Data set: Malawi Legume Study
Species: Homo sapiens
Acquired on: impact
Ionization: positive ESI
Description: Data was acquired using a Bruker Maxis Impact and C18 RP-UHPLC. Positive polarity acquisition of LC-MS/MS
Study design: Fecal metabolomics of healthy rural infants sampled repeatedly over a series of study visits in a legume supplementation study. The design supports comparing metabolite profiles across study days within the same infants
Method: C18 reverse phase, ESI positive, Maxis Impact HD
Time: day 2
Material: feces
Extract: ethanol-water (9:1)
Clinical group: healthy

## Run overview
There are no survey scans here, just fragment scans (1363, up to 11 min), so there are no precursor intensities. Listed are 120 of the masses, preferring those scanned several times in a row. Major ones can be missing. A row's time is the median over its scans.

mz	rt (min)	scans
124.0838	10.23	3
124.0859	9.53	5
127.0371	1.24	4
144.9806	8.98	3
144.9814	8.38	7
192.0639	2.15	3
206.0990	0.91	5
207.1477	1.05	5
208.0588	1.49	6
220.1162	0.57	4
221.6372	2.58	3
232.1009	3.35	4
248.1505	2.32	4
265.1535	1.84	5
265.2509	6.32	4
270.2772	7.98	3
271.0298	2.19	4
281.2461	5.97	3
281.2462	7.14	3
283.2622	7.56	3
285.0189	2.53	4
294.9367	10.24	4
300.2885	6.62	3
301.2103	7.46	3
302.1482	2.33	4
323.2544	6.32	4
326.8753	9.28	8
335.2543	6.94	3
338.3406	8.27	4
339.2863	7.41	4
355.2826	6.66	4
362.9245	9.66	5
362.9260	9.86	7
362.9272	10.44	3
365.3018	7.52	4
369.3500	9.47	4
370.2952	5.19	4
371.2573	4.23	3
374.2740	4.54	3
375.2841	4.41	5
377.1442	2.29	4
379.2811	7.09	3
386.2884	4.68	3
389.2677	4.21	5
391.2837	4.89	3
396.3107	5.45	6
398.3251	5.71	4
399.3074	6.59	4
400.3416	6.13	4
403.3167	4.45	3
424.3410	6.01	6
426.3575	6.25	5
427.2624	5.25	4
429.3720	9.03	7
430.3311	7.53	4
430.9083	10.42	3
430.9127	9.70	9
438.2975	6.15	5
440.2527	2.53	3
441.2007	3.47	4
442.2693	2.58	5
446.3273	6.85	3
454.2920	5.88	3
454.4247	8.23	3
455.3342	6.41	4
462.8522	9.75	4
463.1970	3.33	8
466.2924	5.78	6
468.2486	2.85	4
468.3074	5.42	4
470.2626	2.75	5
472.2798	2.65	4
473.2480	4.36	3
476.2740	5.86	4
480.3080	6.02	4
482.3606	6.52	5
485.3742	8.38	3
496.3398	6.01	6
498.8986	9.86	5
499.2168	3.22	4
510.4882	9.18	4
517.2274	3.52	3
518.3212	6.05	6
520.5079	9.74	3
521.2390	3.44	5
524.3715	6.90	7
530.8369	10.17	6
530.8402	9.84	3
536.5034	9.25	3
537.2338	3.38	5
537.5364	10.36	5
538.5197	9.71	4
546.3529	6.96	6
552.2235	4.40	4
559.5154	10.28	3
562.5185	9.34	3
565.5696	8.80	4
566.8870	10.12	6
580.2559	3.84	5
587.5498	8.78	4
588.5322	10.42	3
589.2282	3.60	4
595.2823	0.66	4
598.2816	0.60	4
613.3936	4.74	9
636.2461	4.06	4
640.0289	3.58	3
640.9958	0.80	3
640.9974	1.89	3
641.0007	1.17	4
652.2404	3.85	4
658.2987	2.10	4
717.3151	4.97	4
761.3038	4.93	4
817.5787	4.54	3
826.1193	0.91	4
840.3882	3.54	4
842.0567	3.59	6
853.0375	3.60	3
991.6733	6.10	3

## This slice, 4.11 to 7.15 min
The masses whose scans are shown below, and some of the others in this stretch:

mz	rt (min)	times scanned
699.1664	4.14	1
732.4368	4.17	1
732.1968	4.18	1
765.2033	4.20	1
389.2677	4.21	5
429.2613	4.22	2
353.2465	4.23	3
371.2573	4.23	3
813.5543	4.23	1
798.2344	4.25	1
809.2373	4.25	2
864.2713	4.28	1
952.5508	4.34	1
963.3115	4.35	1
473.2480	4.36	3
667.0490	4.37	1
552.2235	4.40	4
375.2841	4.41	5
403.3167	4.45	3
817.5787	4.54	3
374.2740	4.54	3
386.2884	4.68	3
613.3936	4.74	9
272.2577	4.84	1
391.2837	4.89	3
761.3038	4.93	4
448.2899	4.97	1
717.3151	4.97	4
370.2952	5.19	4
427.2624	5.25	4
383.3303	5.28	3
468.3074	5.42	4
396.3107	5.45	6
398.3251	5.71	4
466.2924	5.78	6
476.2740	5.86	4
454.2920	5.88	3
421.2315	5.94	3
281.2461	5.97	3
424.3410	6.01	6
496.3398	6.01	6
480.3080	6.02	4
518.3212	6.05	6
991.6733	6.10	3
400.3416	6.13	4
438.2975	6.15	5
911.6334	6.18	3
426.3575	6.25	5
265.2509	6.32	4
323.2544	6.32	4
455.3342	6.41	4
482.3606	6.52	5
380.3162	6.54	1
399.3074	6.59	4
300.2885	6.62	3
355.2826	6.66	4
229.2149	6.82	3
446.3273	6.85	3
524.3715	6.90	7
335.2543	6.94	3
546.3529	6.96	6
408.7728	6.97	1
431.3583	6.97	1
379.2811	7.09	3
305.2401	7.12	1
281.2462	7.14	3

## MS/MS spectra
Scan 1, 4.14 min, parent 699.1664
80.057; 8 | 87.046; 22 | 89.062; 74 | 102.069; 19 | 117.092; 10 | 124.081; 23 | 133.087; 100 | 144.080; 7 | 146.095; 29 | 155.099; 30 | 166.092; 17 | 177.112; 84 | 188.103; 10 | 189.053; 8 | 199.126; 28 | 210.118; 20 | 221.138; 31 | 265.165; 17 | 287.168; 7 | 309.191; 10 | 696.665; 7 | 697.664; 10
Low-mass fragments fit 146.095 C10H12N+, 144.080 C10H10N+. No confident formula. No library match.

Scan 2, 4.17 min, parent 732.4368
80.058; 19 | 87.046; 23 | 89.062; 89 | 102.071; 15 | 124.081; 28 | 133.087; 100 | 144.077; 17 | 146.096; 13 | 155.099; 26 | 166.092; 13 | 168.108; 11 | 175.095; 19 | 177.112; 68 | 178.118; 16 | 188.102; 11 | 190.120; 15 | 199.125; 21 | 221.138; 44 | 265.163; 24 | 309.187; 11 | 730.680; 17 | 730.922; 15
Low-mass fragments fit 146.096 C10H12N+. No confident formula. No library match.

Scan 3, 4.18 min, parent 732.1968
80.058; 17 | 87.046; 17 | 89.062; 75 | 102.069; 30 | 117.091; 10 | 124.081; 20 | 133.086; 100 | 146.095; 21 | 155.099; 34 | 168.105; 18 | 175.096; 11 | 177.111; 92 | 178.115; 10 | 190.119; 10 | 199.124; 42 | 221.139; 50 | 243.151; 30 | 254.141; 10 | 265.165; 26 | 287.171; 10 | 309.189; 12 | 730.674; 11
Low-mass fragments fit 146.095 C10H12N+, 117.091 C6H13O2+. No confident formula. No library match.

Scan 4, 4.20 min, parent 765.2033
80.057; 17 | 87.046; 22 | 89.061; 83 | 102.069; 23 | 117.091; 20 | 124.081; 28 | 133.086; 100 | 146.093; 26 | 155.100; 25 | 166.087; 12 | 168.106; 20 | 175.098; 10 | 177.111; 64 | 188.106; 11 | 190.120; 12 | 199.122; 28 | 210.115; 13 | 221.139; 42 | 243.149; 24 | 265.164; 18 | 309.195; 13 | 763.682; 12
Low-mass fragments fit 133.086 C6H13O3+. Often a marker: 133.086 (polyethylene glycol unit); isomers are possible. No confident formula. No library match.

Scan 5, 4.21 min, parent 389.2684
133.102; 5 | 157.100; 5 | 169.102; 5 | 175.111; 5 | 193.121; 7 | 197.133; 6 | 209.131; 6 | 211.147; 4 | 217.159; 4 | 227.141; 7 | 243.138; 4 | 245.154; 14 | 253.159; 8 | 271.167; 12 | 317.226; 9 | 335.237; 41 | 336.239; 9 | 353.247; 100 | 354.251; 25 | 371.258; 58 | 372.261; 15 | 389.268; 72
Peaks explained: 371.258 C24H35O3+, 353.247 C24H33O2+, 335.237 C24H31O+. The ion is C24H37O4+. Class: Steroids and steroid derivatives.

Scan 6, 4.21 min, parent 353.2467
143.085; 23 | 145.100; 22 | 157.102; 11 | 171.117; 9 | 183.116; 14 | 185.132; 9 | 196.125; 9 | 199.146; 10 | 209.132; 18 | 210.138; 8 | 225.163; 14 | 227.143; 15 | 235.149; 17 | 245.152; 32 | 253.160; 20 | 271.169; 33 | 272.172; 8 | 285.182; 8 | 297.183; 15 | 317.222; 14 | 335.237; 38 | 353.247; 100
Fragment formulas: 335.237 C24H31O+, 271.169 C18H23O2+, 245.152 C16H21O2+, 143.085 C11H11+. The ion is C24H33O2+. May be an in-source fragment.

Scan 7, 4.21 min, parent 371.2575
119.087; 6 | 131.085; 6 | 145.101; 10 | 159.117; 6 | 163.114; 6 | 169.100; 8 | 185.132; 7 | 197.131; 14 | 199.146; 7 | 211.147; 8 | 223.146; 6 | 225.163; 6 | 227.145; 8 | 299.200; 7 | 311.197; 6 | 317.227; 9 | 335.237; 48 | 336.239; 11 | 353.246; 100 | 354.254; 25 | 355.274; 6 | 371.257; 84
The ion is C24H35O3+. Class: Steroids and steroid derivatives.

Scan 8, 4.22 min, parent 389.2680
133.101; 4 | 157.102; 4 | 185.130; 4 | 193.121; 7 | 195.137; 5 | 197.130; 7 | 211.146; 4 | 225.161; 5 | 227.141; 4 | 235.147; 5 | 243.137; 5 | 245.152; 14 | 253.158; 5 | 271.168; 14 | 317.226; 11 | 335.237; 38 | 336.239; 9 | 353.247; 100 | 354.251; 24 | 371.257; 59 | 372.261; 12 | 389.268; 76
The ion is C24H37O4+.

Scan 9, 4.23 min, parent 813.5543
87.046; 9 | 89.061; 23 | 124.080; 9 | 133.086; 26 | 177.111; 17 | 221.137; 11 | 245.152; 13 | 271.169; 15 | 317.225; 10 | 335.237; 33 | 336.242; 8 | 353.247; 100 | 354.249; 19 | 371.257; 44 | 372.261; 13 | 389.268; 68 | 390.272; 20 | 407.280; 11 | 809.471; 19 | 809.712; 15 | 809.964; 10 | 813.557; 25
The ion is C48H77O10+. This scan alone may not settle the call.

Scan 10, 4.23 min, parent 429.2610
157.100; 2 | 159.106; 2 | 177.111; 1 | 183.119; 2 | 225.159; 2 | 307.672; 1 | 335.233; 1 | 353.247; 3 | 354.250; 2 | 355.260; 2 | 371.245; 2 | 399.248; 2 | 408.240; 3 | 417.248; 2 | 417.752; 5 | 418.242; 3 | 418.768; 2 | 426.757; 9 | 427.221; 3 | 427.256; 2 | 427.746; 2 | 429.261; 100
Precursor loses C2H2O3 to 355.260. Tentative composition C24H38NaO5+. This scan alone may not settle the call.

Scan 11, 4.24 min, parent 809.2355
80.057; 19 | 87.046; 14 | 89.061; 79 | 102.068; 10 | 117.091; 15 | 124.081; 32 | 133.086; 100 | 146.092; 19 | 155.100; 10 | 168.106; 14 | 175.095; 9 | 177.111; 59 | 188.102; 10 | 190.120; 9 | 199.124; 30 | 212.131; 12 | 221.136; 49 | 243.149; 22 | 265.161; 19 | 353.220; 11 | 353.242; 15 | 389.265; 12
Low-mass fragments fit 117.091 C6H13O2+. No confident formula. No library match.

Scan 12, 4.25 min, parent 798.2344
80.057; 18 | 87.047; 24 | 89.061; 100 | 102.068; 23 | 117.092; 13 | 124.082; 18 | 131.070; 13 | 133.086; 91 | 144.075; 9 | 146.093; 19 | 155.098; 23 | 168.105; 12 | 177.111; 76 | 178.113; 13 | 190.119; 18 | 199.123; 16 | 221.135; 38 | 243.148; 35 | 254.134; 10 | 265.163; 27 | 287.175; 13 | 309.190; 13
Low-mass fragments fit 144.075 C5H10N3O2+, 133.086 C6H13O3+. Often a marker: 133.086 (polyethylene glycol unit); isomers are possible. No confident formula. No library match.

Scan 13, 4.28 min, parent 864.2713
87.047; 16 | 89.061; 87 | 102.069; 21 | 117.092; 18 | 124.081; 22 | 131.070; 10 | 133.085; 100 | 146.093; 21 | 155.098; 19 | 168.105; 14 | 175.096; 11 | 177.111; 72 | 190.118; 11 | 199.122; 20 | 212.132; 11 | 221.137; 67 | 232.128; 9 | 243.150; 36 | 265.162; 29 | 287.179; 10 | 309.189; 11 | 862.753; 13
Low-mass fragments fit 131.070 C6H11O3+. No confident formula. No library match.

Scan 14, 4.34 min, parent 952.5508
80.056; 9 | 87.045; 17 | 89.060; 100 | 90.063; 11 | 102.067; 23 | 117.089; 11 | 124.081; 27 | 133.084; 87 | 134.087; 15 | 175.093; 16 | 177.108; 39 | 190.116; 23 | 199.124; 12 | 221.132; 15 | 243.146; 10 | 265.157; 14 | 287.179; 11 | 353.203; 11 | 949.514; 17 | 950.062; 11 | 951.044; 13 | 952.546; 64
Tentative composition C52H83KNO12+. This ion alone may not settle the call.

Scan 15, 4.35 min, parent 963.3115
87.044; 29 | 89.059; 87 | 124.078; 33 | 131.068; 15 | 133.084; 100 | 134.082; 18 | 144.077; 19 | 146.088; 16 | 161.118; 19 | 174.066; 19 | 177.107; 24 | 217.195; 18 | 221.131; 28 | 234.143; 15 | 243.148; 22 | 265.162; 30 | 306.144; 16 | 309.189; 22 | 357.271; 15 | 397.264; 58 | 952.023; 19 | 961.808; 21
Low-mass fragments fit 89.059 C4H9O2+, 87.044 C4H7O2+. Often a marker: 89.059 (polyethylene glycol unit); isomers are possible. No confident formula. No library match.

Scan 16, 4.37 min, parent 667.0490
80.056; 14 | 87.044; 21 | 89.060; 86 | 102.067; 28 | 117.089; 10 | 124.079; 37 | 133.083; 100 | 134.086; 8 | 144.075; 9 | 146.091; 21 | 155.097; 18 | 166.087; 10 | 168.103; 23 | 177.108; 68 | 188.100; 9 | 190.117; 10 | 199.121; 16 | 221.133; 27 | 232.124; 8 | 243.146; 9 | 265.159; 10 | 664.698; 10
Low-mass fragments fit 146.091 C5H12N3O2+, 144.075 C5H10N3O2+, 89.060 C4H9O2+, 87.044 C4H7O2+. Often a marker: 89.060 (polyethylene glycol unit); isomers are possible. No confident formula. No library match.

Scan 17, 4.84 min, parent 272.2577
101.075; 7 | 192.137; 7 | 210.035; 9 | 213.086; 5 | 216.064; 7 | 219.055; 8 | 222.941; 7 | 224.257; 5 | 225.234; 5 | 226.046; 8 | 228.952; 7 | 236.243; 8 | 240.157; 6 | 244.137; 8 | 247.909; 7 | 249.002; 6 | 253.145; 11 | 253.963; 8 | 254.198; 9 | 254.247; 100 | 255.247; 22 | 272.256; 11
The ion is C16H34NO2+.

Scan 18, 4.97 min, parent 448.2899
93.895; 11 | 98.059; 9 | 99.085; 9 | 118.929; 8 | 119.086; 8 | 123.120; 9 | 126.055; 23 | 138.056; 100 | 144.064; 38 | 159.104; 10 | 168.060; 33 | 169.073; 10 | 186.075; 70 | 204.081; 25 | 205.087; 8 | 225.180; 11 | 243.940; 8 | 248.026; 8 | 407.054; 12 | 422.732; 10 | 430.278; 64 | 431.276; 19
Precursor loses H2O to 430.278. Assigned product ions: 430.278 C22H40NO7+, 186.075 C8H12NO4+, 144.064 C6H10NO3+, 126.055 C6H8NO2+. Tentative composition C22H42NO8+.

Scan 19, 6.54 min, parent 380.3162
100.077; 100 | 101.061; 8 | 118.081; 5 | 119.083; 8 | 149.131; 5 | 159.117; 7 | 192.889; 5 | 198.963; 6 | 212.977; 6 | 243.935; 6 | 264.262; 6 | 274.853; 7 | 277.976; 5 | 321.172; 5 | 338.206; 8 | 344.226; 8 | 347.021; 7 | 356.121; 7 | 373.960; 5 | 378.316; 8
The ion is C23H42NO3+. This scan alone may not settle the call.

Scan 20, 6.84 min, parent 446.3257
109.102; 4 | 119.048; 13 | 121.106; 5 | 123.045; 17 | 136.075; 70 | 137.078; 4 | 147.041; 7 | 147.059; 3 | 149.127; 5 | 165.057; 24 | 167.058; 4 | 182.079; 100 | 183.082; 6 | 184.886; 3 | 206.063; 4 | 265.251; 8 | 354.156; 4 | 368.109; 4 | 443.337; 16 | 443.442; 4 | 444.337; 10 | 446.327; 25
Assigned product ions: 265.251 C18H33O+, 182.079 C9H12NO3+, 136.075 C8H10NO+, 119.048 C8H7O+, 109.102 C8H13+. The ion is C27H44NO4+.

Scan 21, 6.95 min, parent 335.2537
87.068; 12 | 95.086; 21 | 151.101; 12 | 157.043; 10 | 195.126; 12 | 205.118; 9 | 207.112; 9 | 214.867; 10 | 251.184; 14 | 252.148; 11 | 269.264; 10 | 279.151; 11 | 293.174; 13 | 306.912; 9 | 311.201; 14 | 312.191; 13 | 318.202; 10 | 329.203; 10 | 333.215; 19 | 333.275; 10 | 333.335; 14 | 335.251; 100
Tentative composition C19H36NaO3+. This ion alone may not settle the call. Some main peaks are unassigned, so the spectrum may be mixed.

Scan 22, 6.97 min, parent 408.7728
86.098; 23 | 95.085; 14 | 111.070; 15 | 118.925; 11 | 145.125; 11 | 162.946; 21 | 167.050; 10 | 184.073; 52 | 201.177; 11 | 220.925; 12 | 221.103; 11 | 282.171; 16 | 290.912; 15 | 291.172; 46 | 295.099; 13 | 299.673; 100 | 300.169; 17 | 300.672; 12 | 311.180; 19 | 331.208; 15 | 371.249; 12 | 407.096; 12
Low-mass fragments fit 95.085 C7H11+. No confident formula. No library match.

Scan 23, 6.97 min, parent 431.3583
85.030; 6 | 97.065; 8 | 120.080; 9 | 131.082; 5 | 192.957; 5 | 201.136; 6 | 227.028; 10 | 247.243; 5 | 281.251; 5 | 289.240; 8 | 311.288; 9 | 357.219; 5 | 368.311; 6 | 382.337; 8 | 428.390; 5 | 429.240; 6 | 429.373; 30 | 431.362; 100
Low-mass fragments fit 120.080 C8H10N+, 97.065 C6H9O+. Often a marker: 120.080 (phenylalanine immonium); isomers are possible. No confident formula. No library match.

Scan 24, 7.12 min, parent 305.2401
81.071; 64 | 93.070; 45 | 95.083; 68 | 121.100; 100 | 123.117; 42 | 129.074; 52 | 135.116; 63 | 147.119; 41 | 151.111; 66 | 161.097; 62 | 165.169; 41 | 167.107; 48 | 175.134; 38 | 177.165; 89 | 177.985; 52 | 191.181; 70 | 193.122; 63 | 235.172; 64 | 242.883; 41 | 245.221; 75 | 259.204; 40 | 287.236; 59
Low-mass fragments fit 93.070 C7H9+. No confident formula. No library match.

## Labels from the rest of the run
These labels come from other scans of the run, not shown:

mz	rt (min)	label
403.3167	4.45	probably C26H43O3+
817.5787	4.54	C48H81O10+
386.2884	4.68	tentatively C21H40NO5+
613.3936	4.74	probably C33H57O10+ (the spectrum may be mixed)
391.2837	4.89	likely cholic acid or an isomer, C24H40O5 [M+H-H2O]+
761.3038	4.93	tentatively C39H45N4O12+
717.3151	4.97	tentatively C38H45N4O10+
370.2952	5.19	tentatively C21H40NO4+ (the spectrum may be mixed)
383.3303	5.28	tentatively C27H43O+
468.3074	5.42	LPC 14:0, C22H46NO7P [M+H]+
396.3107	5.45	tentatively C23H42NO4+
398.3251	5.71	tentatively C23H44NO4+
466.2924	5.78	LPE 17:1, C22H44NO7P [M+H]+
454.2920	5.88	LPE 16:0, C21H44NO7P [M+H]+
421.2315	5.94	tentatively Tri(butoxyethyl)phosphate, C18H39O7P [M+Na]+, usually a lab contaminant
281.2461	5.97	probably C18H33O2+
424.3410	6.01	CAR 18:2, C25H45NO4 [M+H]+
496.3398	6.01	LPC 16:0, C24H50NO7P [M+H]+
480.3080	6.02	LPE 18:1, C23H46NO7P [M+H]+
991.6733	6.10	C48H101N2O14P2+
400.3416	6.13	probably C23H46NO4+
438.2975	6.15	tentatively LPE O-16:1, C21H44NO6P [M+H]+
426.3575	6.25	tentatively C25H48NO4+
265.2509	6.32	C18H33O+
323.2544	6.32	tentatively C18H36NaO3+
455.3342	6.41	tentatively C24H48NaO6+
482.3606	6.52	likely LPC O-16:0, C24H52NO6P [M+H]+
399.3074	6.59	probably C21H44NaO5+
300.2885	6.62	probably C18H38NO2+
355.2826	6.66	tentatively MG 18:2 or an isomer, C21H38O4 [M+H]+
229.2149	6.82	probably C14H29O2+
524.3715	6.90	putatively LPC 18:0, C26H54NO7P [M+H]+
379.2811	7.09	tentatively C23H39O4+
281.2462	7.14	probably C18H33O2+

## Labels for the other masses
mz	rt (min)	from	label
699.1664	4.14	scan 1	unknown
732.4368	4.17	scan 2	unknown
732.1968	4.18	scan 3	unknown
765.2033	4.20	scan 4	unknown
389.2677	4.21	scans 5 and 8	C24H37O4+
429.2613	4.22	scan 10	tentatively C24H38NaO5+
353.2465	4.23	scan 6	C24H33O2+
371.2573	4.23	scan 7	C24H35O3+
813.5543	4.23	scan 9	probably C48H77O10+
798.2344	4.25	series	probably an ethoxylated polymer, in a series 44.026 Da apart in neutral mass
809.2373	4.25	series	probably an ethoxylated polymer, in a series 44.026 Da apart in neutral mass
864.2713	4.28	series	probably an ethoxylated polymer, in a series 44.026 Da apart in neutral mass
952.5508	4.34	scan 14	tentatively C52H83KNO12+
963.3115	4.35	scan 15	unknown
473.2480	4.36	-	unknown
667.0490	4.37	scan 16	unknown
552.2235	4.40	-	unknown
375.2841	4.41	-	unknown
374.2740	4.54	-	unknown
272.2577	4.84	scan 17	C16H34NO2+
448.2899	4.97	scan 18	tentatively C22H42NO8+
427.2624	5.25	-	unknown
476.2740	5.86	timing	probably [M+Na]+ of the molecule that gives 454.2920 (LPE 16:0)
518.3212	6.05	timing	probably [M+Na]+ of the molecule that gives 496.3398 (LPC 16:0)
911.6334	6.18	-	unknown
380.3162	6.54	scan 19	probably C23H42NO3+
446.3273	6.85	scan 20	C27H44NO4+
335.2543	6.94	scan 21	tentatively C19H36NaO3+ (the spectrum may be mixed)
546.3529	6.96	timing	probably [M+Na]+ of the molecule that gives 524.3715 (putatively LPC 18:0)
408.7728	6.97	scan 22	unknown
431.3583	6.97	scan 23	unknown
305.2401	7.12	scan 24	unknown

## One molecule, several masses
- At 5.88 min, 2 masses probably come from one molecule, LPE 16:0 (C21H44NO7P): 454.2920 [M+H]+ and 476.2740 [M+Na]+.
- At 6.01 min, 2 masses probably come from one molecule, LPC 16:0 (C24H50NO7P): 496.3398 [M+H]+ and 518.3212 [M+Na]+.
- At 6.90 min, 2 masses probably come from one molecule, putatively LPC 18:0 (C26H54NO7P): 524.3715 [M+H]+ and 546.3529 [M+Na]+.